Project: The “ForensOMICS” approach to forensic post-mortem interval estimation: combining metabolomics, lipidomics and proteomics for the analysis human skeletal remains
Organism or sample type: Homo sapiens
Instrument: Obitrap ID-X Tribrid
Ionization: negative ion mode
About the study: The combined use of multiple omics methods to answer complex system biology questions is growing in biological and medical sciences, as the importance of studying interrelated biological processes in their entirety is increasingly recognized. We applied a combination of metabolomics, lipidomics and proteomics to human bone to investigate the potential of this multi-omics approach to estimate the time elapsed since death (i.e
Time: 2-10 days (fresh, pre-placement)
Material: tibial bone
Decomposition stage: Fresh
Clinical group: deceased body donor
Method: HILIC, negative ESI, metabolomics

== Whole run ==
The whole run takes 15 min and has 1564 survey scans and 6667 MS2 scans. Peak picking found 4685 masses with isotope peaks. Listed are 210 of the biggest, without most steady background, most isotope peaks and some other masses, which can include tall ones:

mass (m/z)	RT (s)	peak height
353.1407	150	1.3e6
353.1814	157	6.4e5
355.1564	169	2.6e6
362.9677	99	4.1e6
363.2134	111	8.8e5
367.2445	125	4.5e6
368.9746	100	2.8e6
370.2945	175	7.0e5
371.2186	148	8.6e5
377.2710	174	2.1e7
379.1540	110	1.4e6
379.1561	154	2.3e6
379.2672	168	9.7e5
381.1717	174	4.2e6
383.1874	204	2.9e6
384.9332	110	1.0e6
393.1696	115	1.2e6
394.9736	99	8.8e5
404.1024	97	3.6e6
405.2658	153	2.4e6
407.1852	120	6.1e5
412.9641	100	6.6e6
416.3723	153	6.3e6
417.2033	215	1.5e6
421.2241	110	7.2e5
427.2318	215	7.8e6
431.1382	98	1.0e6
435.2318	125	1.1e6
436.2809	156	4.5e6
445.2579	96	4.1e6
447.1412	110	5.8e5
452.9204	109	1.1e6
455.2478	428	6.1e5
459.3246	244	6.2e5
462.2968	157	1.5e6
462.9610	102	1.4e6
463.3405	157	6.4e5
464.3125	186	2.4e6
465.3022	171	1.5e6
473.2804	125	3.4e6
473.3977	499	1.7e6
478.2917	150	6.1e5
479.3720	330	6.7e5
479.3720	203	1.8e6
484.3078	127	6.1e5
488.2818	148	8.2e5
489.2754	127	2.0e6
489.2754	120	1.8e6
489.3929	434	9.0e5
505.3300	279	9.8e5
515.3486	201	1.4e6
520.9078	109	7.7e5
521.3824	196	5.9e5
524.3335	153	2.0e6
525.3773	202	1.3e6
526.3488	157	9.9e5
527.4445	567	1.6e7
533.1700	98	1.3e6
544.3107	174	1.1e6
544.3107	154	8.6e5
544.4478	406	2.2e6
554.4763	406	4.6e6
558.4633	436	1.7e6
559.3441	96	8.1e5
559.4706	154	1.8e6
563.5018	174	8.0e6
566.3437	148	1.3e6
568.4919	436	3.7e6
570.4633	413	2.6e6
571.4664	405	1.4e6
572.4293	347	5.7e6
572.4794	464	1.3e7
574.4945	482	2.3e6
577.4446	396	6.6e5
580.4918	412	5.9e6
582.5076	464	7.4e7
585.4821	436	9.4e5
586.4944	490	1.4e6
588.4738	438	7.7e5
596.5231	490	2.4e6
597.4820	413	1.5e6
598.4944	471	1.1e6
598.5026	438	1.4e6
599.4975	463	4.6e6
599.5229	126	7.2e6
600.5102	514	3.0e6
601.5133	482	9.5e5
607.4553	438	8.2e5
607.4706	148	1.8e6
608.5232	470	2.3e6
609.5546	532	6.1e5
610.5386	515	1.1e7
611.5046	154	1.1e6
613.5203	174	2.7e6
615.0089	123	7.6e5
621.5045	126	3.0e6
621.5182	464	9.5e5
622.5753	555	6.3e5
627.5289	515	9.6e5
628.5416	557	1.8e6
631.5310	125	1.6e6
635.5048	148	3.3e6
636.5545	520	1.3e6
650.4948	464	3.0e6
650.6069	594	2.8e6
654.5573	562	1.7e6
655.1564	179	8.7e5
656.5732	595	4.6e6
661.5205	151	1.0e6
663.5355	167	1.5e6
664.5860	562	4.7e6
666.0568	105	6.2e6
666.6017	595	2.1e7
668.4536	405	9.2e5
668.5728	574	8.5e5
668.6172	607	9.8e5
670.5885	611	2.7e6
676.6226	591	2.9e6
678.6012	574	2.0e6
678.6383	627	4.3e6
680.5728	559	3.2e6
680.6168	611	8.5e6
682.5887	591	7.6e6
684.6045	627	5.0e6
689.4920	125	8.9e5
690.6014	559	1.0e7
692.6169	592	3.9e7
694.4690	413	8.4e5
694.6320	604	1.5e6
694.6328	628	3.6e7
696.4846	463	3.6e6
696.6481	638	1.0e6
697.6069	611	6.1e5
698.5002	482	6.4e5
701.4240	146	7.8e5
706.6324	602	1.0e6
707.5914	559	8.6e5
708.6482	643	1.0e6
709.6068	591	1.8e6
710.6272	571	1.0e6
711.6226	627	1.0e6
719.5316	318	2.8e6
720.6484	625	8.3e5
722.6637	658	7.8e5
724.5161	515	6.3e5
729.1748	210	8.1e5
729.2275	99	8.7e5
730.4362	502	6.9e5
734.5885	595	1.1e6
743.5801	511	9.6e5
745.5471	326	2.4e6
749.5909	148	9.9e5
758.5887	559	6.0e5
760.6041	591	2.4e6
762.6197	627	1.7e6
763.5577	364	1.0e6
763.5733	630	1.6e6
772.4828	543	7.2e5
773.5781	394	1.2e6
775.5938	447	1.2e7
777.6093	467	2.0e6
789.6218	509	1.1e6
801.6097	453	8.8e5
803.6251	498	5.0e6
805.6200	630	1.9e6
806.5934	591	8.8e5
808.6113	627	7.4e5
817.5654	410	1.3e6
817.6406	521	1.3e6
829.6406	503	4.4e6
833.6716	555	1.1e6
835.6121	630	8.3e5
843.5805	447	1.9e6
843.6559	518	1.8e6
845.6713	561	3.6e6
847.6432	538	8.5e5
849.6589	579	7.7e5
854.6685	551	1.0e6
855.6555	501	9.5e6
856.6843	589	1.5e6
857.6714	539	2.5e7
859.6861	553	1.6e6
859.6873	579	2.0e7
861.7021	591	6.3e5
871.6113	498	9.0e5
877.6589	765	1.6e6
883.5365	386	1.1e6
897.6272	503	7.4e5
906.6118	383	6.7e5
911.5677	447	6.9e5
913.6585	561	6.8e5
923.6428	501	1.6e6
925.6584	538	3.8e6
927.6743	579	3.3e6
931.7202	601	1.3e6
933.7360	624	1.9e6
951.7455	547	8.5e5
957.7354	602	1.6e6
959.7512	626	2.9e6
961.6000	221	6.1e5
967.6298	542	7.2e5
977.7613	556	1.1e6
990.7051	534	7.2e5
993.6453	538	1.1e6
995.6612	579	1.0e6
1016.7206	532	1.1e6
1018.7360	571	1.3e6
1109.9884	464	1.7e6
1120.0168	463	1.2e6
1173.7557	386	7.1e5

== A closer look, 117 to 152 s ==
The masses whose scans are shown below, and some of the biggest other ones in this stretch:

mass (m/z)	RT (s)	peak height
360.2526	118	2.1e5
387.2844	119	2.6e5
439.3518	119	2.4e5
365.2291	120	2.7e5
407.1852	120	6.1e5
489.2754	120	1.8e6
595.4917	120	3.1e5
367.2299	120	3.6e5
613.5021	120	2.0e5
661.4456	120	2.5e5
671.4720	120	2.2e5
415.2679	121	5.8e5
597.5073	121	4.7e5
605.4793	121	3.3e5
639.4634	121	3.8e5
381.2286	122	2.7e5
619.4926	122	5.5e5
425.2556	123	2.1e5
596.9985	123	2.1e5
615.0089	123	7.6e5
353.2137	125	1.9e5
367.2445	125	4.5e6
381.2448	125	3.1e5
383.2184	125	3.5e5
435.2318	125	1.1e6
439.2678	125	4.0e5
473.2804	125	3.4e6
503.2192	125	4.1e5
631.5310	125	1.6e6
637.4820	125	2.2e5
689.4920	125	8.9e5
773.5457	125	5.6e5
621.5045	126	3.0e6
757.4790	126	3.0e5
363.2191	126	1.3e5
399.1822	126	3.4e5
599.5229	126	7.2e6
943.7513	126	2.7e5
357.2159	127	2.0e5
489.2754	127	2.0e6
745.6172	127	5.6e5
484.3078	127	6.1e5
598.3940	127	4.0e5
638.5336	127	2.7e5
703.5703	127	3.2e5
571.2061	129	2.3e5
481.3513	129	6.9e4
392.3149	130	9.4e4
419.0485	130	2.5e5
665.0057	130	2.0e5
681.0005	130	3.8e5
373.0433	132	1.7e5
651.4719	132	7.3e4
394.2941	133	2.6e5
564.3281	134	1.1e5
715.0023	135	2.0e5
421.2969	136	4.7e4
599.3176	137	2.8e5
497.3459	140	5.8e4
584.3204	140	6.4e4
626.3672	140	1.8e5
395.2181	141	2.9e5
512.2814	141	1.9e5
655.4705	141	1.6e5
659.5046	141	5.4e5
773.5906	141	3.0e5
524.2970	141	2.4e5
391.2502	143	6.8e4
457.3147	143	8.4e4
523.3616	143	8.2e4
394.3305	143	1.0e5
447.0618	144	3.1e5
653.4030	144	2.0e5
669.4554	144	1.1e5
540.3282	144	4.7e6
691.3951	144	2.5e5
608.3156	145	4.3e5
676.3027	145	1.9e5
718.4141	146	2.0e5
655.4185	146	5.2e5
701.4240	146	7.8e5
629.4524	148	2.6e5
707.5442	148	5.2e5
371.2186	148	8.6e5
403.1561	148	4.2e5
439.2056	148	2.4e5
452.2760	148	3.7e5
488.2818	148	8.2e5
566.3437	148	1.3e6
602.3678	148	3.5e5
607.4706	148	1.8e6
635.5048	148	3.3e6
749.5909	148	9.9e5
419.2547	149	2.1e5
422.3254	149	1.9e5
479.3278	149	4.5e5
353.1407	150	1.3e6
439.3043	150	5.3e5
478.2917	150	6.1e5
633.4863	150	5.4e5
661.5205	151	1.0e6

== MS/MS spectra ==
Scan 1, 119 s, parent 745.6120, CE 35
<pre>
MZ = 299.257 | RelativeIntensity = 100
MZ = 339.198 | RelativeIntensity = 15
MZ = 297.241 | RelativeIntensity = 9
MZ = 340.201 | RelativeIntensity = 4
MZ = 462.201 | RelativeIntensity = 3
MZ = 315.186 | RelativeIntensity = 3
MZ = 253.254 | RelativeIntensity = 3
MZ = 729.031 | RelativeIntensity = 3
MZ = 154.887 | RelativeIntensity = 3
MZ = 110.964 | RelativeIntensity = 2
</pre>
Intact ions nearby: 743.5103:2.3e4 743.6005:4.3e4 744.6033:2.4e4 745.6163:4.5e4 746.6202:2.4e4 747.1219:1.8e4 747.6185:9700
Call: The ion is best explained as C43H86O7P-.
Annotated peaks:
- m/z 299.257 C18H35O3-
- m/z 297.241 C18H33O3-

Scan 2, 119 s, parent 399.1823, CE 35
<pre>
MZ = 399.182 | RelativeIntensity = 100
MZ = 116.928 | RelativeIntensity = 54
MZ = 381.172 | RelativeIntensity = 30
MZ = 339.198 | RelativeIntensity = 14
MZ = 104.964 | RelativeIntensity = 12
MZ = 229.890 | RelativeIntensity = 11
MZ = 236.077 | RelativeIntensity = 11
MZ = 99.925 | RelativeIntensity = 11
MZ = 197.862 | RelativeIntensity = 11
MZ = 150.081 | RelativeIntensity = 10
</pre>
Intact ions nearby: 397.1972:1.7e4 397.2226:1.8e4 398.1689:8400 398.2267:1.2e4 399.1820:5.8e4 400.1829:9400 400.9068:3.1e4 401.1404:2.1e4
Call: Losses from the precursor: H2O to 381.172.

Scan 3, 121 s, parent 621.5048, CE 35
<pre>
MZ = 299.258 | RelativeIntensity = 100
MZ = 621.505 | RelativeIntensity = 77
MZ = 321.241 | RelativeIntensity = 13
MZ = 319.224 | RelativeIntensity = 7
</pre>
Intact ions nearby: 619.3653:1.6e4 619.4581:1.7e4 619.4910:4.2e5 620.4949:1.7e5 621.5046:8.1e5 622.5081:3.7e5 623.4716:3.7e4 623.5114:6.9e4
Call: Ion formula C36H70NaO6-; adduct and structure open. This ion alone may not settle the call. Confidence 0.97.
Annotated peaks:
- m/z 621.505 C36H70NaO6- (precursor)
- m/z 299.258 C18H35O3-

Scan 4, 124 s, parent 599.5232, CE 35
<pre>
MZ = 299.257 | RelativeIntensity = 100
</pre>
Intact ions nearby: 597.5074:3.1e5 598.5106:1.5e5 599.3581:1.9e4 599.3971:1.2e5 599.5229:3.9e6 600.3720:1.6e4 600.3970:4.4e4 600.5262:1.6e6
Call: Ion formula C36H71O6-; adduct and structure open. Confidence 0.99.
Annotated peaks:
- m/z 299.257 C18H35O3-

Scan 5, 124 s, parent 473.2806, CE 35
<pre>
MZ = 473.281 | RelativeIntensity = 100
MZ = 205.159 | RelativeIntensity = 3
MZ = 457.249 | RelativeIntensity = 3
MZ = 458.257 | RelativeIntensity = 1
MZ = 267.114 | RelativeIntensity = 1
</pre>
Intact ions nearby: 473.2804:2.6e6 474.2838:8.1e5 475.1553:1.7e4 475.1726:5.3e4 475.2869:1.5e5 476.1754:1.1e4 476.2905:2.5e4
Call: Ion formula C28H42O4P-; adduct and structure open. Confidence 0.99.
Annotated peaks:
- m/z 473.281 C28H42O4P- (precursor)
- m/z 457.249 C27H38O4P- (loss of CH4)
- m/z 267.114 C14H20O3P-
- m/z 205.159 C14H21O-

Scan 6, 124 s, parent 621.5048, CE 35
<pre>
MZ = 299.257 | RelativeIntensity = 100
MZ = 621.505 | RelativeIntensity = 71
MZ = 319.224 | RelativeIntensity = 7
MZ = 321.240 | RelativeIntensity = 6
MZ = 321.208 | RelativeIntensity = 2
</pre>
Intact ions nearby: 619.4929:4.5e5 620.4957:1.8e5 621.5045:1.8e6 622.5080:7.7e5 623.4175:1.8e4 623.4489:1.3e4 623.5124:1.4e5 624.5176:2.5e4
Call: Ion formula C36H70NaO6-; adduct and structure open. This ion alone may not settle the call. Confidence 0.97.
Annotated peaks:
- m/z 621.505 C36H70NaO6- (precursor)
- m/z 299.257 C18H35O3-

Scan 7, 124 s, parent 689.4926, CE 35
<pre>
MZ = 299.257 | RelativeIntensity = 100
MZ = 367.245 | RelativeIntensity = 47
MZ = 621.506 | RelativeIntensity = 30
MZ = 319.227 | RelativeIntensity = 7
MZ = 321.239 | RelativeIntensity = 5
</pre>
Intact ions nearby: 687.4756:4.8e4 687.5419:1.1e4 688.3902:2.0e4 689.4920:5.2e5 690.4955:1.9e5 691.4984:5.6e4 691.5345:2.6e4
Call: Tentative formulas, best first: C41H69O8-, score 0.26.

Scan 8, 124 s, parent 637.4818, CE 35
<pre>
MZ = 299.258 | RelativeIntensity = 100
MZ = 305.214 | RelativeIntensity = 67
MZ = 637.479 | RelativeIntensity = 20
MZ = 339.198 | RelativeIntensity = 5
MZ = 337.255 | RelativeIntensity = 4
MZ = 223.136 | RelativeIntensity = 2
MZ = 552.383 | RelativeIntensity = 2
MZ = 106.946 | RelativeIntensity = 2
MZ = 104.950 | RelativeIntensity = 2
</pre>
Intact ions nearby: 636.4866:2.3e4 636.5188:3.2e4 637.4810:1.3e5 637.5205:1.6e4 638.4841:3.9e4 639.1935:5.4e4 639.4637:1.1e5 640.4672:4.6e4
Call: Tentative formulas, best first: C41H65O5-, score 0.70. The first would be C41H66O5 as [M-H]-. Assuming C41H65O5-: fragments: 339.198 C22H27O3-, 305.214 C19H29O3-, 299.258 C18H35O3-.

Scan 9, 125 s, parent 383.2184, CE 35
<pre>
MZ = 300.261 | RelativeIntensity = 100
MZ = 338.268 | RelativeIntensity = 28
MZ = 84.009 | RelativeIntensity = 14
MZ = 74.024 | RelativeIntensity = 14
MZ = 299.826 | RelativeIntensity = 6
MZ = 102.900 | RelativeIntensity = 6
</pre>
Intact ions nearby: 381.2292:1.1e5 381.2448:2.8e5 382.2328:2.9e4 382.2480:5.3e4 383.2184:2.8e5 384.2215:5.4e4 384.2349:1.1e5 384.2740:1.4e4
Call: Unassigned.

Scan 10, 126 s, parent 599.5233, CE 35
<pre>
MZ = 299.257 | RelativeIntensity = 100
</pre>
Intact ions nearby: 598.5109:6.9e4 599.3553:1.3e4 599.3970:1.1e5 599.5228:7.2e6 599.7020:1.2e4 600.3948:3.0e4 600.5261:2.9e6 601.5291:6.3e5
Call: Ion formula C36H71O6-; adduct and structure open. Confidence 0.99. Class: Fatty Acyls.
Annotated peaks:
- m/z 299.257 C18H35O3-

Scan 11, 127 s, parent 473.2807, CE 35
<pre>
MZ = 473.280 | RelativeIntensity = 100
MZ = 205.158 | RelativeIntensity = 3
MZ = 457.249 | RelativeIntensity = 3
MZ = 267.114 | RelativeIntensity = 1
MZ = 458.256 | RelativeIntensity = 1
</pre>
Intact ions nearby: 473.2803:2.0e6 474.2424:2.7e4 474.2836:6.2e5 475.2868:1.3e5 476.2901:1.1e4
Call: Ion formula C28H42O4P-; adduct and structure open. Confidence 0.99.
Annotated peaks:
- m/z 473.280 C28H42O4P- (precursor)
- m/z 457.249 C27H38O4P- (loss of CH4)
- m/z 267.114 C14H20O3P-
- m/z 205.158 C14H21O-

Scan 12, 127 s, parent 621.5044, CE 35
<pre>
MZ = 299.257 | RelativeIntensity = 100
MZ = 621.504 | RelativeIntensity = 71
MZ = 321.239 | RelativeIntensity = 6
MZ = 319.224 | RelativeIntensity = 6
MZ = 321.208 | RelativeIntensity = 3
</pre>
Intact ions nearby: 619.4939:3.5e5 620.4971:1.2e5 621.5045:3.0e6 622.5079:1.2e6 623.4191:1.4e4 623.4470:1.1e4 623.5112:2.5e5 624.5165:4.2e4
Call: Ion formula C36H70NaO6-; adduct and structure open. This ion alone may not settle the call. Confidence 0.97.
Annotated peaks:
- m/z 621.504 C36H70NaO6- (precursor)
- m/z 299.257 C18H35O3-

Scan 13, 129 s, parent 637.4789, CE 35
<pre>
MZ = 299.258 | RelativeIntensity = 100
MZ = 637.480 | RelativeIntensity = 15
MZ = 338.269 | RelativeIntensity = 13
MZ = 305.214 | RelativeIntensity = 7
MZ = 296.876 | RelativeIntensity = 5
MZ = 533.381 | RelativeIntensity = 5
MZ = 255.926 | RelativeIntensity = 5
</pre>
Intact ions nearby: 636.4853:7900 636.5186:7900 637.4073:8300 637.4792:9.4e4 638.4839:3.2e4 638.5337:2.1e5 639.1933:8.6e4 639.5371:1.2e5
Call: Tentative formulas, best first: C36H65N2O7-, score 0.26.

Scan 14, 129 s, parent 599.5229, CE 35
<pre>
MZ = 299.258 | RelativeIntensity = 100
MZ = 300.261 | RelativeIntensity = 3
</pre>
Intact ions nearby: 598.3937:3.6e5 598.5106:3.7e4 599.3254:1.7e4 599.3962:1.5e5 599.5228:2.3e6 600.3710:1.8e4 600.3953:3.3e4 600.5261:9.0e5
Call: Ion formula C36H71O6-; adduct and structure open. Confidence 0.99. Class: Fatty Acyls.
Annotated peaks:
- m/z 299.258 C18H35O3-

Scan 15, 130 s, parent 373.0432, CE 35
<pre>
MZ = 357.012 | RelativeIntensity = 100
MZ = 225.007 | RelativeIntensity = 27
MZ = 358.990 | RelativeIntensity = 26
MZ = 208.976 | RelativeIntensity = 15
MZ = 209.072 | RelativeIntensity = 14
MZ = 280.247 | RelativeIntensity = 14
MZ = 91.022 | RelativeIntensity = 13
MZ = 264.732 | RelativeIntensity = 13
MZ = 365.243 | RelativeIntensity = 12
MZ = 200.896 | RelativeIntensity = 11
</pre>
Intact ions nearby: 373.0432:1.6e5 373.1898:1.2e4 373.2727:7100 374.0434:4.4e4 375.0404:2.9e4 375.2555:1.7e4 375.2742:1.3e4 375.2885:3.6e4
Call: Tentative formulas, best first: C16H13N4O3S2-, score 0.17.

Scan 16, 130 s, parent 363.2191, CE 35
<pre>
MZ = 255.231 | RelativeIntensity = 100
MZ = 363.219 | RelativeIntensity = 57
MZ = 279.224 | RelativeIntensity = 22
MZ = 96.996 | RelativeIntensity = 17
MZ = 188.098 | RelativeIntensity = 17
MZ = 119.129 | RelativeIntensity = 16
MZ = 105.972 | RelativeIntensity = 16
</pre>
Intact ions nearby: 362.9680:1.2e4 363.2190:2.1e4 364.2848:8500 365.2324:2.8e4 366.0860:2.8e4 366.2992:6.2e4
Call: Ion formula probably C18H35O5S-. A better scan would help confirm this. Confidence 0.70.
Annotated peaks:
- m/z 363.219 C18H35O5S- (precursor)
- m/z 255.231 C16H31O2- (loss of C2H4O3S)
- m/z 96.996 CH5O3S-
Ranked candidates for C18H36O5S [M-H]-:
- 22% 2-hexadecanoyloxyethanesulfonic acid, CCCCCCCCCCCCCCCC(=O)OCCS(=O)(=O)O
- 4% 1-hydroxyethylsulfonyl hexadecanoate, CCCCCCCCCCCCCCCC(=O)OS(=O)(=O)C(C)O
- 74% other

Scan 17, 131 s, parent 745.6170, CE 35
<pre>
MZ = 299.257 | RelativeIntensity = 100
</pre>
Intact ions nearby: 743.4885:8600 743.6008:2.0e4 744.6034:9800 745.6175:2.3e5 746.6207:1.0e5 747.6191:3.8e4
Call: Tentative formulas, best first: C50H81O4-, score 0.11.

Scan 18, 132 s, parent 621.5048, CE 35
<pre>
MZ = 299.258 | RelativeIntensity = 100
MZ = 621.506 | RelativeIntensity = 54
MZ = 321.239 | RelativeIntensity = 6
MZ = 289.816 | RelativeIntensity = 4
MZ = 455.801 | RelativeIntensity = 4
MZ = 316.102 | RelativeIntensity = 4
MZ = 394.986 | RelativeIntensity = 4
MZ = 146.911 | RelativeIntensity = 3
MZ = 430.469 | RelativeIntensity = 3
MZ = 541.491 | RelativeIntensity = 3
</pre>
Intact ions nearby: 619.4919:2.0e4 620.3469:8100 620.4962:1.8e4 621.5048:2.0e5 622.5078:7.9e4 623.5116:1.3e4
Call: Ion formula C36H70NaO6-; adduct and structure open. This ion alone may not settle the call. Confidence 0.97.
Annotated peaks:
- m/z 621.506 C36H70NaO6- (precursor)
- m/z 321.239 C18H34NaO3-
- m/z 299.258 C18H35O3-

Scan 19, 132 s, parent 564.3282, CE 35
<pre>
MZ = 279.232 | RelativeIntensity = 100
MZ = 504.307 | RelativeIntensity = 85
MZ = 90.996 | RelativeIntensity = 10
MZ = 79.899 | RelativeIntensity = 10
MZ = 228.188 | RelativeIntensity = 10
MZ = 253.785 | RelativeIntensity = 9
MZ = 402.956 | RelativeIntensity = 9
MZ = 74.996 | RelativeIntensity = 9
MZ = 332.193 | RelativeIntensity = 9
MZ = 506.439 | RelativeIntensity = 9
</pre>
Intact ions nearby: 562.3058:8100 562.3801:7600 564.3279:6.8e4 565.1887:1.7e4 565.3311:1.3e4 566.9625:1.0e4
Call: Fragments are those of a lysophosphatidylcholine. Mass fits LPC 18:2, C26H50NO7P, as [M+HCOO]-.
Annotated peaks:
- m/z 504.307 C25H47NO7P- (loss of C2H4O2)
- m/z 279.232 C18H31O2-

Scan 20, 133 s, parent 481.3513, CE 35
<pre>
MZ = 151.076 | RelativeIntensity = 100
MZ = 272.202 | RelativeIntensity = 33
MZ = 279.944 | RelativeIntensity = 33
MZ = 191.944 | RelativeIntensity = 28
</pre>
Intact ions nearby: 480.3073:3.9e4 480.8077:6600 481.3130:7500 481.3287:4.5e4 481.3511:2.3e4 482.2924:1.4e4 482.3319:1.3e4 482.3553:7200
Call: Ion formula C28H49O6-; adduct and structure open. A better scan would help confirm this. Confidence 0.93. The spectrum may be mixed.
Annotated peaks:
- m/z 151.076 C9H11O2-

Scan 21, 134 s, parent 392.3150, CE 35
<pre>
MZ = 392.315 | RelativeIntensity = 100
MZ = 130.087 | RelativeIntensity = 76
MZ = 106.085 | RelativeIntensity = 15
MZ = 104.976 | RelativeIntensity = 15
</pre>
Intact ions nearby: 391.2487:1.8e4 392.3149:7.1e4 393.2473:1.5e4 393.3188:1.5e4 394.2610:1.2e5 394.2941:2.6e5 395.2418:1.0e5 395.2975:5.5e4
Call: Likely the lipid FA 18:2 amide of leucine (C24H43NO3, [M-H]-). A better scan would help confirm this. Confidence 0.73.
Annotated peaks:
- m/z 392.315 C24H42NO3- (precursor)
- m/z 130.087 C6H12NO2-

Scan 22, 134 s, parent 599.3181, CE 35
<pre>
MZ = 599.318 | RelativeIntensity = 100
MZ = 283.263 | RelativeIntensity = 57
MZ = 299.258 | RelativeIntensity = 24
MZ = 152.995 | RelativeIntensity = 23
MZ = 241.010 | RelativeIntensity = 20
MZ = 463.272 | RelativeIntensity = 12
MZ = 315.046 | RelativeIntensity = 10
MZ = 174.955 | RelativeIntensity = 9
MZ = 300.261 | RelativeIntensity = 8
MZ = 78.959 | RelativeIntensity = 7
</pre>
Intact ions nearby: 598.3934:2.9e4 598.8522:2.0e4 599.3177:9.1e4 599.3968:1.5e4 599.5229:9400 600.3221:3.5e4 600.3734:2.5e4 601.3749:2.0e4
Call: [M-H]- of LPI 18:0, C27H53O12P (rule-based lipid annotation).
Annotated peaks:
- m/z 599.318 C27H52O12P- (precursor)
- m/z 463.272 C26H39O7-
- m/z 299.258 C18H35O3-
- m/z 283.263 C18H35O2-
- m/z 241.010 C6H10O8P-
- m/z 152.995 C3H6O5P-
- m/z 78.959 O3P-

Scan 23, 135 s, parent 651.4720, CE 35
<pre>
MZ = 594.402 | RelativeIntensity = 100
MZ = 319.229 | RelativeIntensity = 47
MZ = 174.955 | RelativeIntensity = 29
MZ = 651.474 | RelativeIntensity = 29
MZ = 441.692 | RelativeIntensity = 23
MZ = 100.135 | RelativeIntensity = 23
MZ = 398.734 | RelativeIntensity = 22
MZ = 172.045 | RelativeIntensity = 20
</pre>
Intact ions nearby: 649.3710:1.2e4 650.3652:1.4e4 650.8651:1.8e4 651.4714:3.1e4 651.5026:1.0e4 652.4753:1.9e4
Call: A weak lead: SM 27:0;O2, C32H67N2O6P, [M+HCOO]-. A better scan would help confirm this. Confidence 0.69.
Annotated peaks:
- m/z 651.474 C33H68N2O8P- (precursor)
- m/z 174.955 C3N2O5P-

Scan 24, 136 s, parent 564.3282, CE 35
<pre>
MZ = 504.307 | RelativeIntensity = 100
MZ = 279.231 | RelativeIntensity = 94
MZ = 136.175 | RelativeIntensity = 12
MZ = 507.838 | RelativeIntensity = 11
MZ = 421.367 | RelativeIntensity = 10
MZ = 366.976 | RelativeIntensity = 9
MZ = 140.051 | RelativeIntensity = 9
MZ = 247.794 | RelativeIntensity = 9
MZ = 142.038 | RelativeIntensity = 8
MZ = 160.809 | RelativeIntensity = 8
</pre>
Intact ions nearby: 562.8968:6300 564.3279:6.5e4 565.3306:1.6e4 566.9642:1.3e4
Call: [M+HCOO]- of LPC 18:2, C26H50NO7P (rule-based lipid annotation).
Annotated peaks:
- m/z 504.307 C25H47NO7P- (loss of C2H4O2)
- m/z 279.231 C18H31O2-
- m/z 140.051 C10H6N-

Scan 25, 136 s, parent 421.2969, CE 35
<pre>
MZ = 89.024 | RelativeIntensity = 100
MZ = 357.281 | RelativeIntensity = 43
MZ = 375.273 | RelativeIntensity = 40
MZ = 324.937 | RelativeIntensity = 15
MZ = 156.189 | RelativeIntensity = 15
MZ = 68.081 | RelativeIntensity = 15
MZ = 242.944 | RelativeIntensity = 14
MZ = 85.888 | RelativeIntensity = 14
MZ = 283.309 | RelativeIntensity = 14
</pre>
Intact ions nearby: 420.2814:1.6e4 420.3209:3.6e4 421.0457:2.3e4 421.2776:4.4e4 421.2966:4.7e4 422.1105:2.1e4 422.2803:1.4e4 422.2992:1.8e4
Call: Losses from the precursor: CH2O2 + H2O to 357.281. The spectrum may be mixed.

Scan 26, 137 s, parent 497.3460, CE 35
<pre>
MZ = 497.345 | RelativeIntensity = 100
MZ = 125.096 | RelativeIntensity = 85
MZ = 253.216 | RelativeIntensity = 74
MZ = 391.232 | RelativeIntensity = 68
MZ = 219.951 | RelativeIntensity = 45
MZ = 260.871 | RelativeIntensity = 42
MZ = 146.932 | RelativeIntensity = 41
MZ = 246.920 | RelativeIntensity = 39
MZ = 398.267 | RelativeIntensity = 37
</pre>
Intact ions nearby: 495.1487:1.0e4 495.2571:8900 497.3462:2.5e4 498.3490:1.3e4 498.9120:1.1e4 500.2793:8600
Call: Ion formula C28H49O7-; adduct and structure open. A better scan would help confirm this.

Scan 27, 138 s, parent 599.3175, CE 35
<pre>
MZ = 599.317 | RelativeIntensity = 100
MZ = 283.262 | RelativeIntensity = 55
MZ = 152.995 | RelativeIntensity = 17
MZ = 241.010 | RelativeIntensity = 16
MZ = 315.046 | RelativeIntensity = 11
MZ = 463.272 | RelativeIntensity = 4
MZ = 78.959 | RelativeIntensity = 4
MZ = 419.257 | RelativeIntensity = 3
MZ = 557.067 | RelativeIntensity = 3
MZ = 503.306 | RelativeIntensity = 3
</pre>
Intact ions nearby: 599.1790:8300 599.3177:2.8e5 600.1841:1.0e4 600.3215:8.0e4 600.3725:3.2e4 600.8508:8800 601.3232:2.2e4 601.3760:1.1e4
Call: Lipid: LPI 18:0 (C27H53O12P, [M-H]-).
Annotated peaks:
- m/z 599.317 C27H52O12P- (precursor)
- m/z 463.272 C26H39O7-
- m/z 419.257 C21H40O6P- (loss of C6H12O6)
- m/z 283.262 C18H35O2-
- m/z 241.010 C6H10O8P-
- m/z 152.995 C3H6O5P-
- m/z 78.959 O3P-

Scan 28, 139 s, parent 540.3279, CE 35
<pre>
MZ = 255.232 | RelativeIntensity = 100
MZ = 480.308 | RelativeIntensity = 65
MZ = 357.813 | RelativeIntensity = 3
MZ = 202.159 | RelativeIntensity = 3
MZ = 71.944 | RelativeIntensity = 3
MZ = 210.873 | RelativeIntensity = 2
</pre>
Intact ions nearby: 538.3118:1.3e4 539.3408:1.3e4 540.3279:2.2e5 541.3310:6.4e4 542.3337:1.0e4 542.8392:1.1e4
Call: Lipid: LPC 16:0 (C24H50NO7P, [M+HCOO]-).
Annotated peaks:
- m/z 480.308 C23H47NO7P- (loss of C2H4O2)
- m/z 255.232 C16H31O2-

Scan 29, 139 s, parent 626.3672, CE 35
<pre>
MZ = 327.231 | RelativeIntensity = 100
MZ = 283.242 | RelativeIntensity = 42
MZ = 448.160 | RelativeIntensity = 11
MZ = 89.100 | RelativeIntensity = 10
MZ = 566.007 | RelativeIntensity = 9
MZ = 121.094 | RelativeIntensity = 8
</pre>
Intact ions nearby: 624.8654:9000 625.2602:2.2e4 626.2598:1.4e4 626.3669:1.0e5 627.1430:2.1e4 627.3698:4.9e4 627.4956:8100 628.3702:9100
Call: Ion formula probably C29H57NO11P-. This ion alone may not settle the call. Confidence 0.53.
Annotated peaks:
- m/z 283.242 C21H31-

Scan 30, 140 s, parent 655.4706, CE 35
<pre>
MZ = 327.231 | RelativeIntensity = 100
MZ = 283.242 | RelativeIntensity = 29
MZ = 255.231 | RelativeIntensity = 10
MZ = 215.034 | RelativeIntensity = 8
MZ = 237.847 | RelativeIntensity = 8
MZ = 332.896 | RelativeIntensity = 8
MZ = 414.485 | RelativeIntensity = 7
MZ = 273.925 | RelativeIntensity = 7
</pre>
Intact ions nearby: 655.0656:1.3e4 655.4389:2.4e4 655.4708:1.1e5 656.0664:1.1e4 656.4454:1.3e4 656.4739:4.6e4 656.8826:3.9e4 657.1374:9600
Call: Ion formula probably C42H64NaO4-. This ion alone may not settle the call. Confidence 0.89.
Annotated peaks:
- m/z 255.231 C16H31O2-
- m/z 215.034 C12H7O4-

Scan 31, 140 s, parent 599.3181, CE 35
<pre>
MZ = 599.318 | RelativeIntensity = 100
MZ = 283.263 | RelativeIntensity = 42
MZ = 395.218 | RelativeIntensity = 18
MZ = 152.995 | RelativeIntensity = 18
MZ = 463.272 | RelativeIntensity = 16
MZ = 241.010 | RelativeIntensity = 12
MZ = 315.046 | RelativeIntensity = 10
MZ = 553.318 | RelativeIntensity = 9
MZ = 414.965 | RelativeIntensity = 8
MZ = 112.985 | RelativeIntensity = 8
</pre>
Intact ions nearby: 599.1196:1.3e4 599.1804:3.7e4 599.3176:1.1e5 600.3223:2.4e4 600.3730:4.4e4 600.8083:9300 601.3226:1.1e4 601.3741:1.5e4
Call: Level 3: LPI 18:0 | C27H53O12P | [M-H]-.
Annotated peaks:
- m/z 599.318 C27H52O12P- (precursor)
- m/z 463.272 C26H39O7-
- m/z 395.218 C18H36O7P-
- m/z 283.263 C18H35O2-
- m/z 241.010 C6H10O8P-
- m/z 152.995 C3H6O5P-

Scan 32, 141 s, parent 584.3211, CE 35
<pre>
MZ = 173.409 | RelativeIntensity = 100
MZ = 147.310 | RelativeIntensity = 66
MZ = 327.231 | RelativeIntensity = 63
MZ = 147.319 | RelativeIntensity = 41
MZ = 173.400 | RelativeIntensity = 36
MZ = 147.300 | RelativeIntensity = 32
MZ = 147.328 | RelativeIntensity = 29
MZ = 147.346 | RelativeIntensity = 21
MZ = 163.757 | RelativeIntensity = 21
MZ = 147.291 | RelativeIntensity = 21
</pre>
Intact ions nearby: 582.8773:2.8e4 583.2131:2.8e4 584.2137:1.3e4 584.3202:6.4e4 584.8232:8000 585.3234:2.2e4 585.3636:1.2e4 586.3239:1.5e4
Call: Ion formula probably C26H51NO11P-. This ion alone may not settle the call. Much of the strong signal is not assigned to this ion.

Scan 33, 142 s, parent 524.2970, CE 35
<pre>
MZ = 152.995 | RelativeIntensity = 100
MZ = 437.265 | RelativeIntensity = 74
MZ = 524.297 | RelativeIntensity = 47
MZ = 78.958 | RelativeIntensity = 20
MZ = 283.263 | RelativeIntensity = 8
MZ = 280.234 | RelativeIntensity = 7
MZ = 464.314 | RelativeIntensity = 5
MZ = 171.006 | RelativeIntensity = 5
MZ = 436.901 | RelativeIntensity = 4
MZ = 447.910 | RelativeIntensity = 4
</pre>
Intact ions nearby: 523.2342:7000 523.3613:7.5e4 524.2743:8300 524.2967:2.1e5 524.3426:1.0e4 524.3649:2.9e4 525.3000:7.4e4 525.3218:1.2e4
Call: Lipid LPS 18:0 (C24H48NO9P, [M-H]-), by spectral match.
Annotated peaks:
- m/z 524.297 C24H47NO9P- (precursor)
- m/z 437.265 C21H42O7P- (loss of C3H5NO2)
- m/z 283.263 C18H35O2-
- m/z 171.006 C3H8O6P-
- m/z 152.995 C3H6O5P-
- m/z 78.958 O3P-

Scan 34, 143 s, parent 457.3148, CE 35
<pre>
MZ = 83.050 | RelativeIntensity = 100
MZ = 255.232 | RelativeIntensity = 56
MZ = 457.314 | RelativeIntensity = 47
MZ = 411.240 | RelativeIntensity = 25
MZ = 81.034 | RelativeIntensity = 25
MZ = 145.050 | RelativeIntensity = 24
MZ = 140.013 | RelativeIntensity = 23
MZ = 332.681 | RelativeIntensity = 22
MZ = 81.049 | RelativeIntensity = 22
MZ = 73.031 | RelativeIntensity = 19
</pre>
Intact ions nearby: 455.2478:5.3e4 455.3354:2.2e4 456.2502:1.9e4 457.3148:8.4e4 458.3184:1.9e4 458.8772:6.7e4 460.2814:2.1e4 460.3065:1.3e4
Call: Ion formula probably C25H45O7-.
Annotated peaks:
- m/z 457.314 C25H45O7- (precursor)
- m/z 255.232 C16H31O2-
- m/z 145.050 C6H9O4-
- m/z 83.050 C5H7O-
- m/z 81.034 C5H5O-

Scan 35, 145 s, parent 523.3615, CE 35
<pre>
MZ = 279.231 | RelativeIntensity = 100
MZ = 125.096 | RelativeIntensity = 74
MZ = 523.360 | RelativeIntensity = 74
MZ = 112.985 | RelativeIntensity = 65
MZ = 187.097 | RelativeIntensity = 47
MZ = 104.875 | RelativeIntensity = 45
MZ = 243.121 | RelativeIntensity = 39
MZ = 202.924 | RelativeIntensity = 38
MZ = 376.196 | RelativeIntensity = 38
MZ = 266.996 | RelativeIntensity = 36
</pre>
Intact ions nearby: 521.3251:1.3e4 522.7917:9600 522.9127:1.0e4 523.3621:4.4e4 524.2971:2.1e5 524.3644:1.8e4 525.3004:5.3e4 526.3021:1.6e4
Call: Ion formula probably C30H51O7-.
Annotated peaks:
- m/z 523.360 C30H51O7- (precursor)
- m/z 279.231 C18H31O2-
- m/z 243.121 C12H19O5-
- m/z 187.097 C9H15O4-
- m/z 125.096 C8H13O-

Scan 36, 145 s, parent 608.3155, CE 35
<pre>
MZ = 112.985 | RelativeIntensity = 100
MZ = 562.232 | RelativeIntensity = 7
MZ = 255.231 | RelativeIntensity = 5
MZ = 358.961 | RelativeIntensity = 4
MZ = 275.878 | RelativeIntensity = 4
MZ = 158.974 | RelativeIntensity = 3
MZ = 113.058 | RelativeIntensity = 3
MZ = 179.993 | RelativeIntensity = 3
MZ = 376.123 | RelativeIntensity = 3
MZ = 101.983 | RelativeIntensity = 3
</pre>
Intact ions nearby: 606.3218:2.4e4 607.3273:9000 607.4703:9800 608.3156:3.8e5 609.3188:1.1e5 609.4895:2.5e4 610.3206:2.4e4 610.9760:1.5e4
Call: Appears at about the same time as scan 28, and the two masses fit one molecule, C24H50NO7P, as [M+HCOO]- there and [M+HCOO+HCOONa]- here. So this ion is probably C26H52NNaO11P-.
Annotated peaks:
- m/z 255.231 C16H31O2-
- m/z 112.985 C2H2NaO4-

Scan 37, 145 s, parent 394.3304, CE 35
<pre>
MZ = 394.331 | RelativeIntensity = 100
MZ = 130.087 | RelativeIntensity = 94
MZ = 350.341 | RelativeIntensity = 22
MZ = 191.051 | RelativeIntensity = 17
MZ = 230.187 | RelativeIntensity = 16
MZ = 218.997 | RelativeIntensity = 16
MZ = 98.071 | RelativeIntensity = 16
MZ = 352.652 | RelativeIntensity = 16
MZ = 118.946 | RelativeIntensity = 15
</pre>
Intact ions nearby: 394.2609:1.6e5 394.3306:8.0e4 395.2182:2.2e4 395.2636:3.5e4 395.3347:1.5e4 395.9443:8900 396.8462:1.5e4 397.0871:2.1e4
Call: Ion formula probably C24H44NO3-. Confidence 0.55. The spectrum may be mixed.
Annotated peaks:
- m/z 394.331 C24H44NO3- (precursor)
- m/z 350.341 C23H44NO- (loss of CO2)
- m/z 130.087 C6H12NO2-

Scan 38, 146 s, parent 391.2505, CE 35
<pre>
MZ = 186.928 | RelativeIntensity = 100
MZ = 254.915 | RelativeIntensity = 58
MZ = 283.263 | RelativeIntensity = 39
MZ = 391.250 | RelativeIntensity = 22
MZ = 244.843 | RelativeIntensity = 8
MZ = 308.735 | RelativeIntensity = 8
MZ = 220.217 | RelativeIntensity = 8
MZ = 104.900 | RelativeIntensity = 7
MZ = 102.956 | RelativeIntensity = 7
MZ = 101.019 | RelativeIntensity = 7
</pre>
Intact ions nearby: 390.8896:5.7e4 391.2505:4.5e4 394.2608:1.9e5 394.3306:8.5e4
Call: Ion formula probably C20H39O5S-. A better scan would help confirm this. Much of the strong signal is not assigned to this ion. The spectrum may be mixed.

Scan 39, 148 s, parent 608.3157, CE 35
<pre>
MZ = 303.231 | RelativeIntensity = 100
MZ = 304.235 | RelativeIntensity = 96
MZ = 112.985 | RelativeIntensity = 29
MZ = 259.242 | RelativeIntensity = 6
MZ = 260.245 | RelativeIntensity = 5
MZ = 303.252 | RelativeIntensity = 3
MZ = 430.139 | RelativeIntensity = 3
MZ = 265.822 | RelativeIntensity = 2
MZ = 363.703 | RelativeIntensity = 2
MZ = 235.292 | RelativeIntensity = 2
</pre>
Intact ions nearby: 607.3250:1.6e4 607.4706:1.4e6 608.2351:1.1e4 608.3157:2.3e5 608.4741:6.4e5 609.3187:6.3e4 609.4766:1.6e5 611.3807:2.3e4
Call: Comes out with scan 28, and together they fit one molecule, C24H50NO7P, as [M+HCOO]- there and [M+HCOO+HCOONa]- here. So this ion is probably C26H52NNaO11P-.
Annotated peaks:
- m/z 259.242 C19H31-
- m/z 112.985 C2H2NaO4-

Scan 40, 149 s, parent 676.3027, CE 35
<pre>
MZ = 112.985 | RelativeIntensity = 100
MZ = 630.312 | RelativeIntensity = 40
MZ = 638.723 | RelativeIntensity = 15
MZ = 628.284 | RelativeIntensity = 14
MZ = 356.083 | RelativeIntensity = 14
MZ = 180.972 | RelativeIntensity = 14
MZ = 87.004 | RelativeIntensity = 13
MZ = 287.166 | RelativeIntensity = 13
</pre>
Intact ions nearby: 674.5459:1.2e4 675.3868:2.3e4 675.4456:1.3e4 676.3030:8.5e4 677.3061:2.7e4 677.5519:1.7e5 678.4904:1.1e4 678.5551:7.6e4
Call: Tentative formulas, best first: C38H44F2N3O4S-, score 0.36.

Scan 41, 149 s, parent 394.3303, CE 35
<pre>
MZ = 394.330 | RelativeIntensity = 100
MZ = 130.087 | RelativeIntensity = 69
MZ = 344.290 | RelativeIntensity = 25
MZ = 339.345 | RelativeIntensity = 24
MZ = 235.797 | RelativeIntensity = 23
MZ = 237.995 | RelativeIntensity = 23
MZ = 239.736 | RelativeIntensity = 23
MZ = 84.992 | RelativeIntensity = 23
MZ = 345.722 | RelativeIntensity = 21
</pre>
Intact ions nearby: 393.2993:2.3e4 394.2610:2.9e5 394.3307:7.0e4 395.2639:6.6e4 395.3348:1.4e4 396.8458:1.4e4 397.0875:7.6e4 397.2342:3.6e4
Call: Ion formula C24H44NO3-; adduct and structure open. A better scan would help confirm this. The spectrum may be mixed.

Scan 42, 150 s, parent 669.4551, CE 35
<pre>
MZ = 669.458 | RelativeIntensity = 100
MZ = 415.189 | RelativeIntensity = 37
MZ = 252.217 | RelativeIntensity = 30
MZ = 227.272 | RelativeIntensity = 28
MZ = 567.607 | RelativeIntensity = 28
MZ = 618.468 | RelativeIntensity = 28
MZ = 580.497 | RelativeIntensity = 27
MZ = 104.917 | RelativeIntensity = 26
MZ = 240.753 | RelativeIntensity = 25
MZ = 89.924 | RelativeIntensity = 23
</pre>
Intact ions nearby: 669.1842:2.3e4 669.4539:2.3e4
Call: Ion formula probably C37H65O10-. A better scan would help confirm this. Much of the strong signal is not assigned to this ion.

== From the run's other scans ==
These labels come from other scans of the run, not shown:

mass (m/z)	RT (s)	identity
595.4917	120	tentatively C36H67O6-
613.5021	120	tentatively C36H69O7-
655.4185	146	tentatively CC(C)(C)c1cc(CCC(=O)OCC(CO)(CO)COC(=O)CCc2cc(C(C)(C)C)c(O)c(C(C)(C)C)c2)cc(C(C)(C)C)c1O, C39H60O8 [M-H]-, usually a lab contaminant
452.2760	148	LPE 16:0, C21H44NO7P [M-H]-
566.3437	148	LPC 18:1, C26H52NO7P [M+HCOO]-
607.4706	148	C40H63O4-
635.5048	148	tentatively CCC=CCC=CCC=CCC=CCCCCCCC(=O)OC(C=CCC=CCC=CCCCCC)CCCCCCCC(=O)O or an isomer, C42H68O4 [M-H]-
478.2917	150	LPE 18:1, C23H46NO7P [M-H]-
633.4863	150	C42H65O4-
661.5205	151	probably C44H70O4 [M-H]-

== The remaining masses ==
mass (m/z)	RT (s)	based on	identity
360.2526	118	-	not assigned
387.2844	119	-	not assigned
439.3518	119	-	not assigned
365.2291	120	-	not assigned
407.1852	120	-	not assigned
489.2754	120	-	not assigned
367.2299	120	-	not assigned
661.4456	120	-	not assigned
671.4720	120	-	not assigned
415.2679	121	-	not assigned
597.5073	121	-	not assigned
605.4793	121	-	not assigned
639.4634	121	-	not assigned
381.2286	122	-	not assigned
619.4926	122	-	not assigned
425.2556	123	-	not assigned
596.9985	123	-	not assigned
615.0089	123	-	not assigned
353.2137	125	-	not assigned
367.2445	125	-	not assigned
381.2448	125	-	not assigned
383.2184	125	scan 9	not assigned
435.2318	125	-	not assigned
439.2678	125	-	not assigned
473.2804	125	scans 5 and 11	C28H42O4P-
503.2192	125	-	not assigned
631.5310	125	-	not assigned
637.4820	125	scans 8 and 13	not assigned
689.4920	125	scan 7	not assigned
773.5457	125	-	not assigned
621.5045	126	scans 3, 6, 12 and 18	probably C36H70NaO6-
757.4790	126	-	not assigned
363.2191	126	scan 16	tentatively C18H35O5S-
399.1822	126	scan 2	not assigned
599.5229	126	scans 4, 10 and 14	C36H71O6-
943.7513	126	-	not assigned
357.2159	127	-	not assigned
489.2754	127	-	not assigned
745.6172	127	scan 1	C43H86O7P-
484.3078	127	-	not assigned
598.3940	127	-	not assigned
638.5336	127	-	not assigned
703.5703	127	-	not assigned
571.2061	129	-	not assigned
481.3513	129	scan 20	probably C28H49O6- (the spectrum may be mixed)
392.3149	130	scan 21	likely FA 18:2 amide of leucine, C24H43NO3 [M-H]-
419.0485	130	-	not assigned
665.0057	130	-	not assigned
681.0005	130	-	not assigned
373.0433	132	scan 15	not assigned
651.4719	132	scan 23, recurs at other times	tentatively SM 27:0;O2, C32H67N2O6P [M+HCOO]- (perhaps background, or a peak's tail)
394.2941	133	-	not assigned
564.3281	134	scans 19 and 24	LPC 18:2, C26H50NO7P [M+HCOO]-
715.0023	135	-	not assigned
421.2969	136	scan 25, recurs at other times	not assigned (perhaps background, or a peak's tail)
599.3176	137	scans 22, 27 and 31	LPI 18:0, C27H53O12P [M-H]-
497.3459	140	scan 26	probably C28H49O7-
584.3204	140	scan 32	tentatively C26H51NO11P- (the spectrum may be mixed)
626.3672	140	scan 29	tentatively C29H57NO11P-
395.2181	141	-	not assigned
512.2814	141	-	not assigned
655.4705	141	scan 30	tentatively C42H64NaO4-
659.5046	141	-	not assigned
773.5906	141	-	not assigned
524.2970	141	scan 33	putatively LPS 18:0, C24H48NO9P [M-H]-
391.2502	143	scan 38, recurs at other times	tentatively C20H39O5S- (the spectrum may be mixed) (perhaps background, or a peak's tail)
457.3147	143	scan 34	tentatively C25H45O7-
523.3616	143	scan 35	tentatively C30H51O7-
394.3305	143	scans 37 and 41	tentatively C24H44NO3- (the spectrum may be mixed)
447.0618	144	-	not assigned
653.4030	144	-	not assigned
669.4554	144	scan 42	tentatively C37H65O10- (the spectrum may be mixed)
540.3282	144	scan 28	LPC 16:0, C24H50NO7P [M+HCOO]-
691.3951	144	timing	probably [M+Cl]- of the molecule that gives 655.4185 (C39H60O8), usually a lab contaminant
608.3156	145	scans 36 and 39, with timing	probably [M+HCOO+HCOONa]- of the molecule that gives 540.3282 (LPC 16:0)
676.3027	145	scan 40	not assigned
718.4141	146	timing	probably [M+NO3]- of the molecule that gives 655.4185 (C39H60O8), usually a lab contaminant
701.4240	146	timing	probably [M+HCOO]- of the molecule that gives 655.4185 (C39H60O8), usually a lab contaminant
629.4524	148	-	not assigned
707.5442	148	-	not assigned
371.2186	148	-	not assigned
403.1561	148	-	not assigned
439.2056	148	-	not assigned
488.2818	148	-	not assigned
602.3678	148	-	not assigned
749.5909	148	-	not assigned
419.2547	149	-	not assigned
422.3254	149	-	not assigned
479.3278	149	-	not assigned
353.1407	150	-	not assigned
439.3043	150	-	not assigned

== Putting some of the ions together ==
- At 144 s, 2 masses probably come from one molecule, LPC 16:0 (C24H50NO7P): 540.3282 [M+HCOO]- and 608.3156 [M+HCOO+HCOONa]-.
- At 146 s, 4 masses probably come from one molecule, tentatively CC(C)(C)c1cc(CCC(=O)OCC(CO)(CO)COC(=O)CCc2cc(C(C)(C)C)c(O)c(C(C)(C)C)c2)cc(C(C)(C)C)c1O (C39H60O8), usually a lab contaminant: 655.4185 [M-H]-, 701.4240 [M+HCOO]-, 691.3951 [M+Cl]- and 718.4141 [M+NO3]-.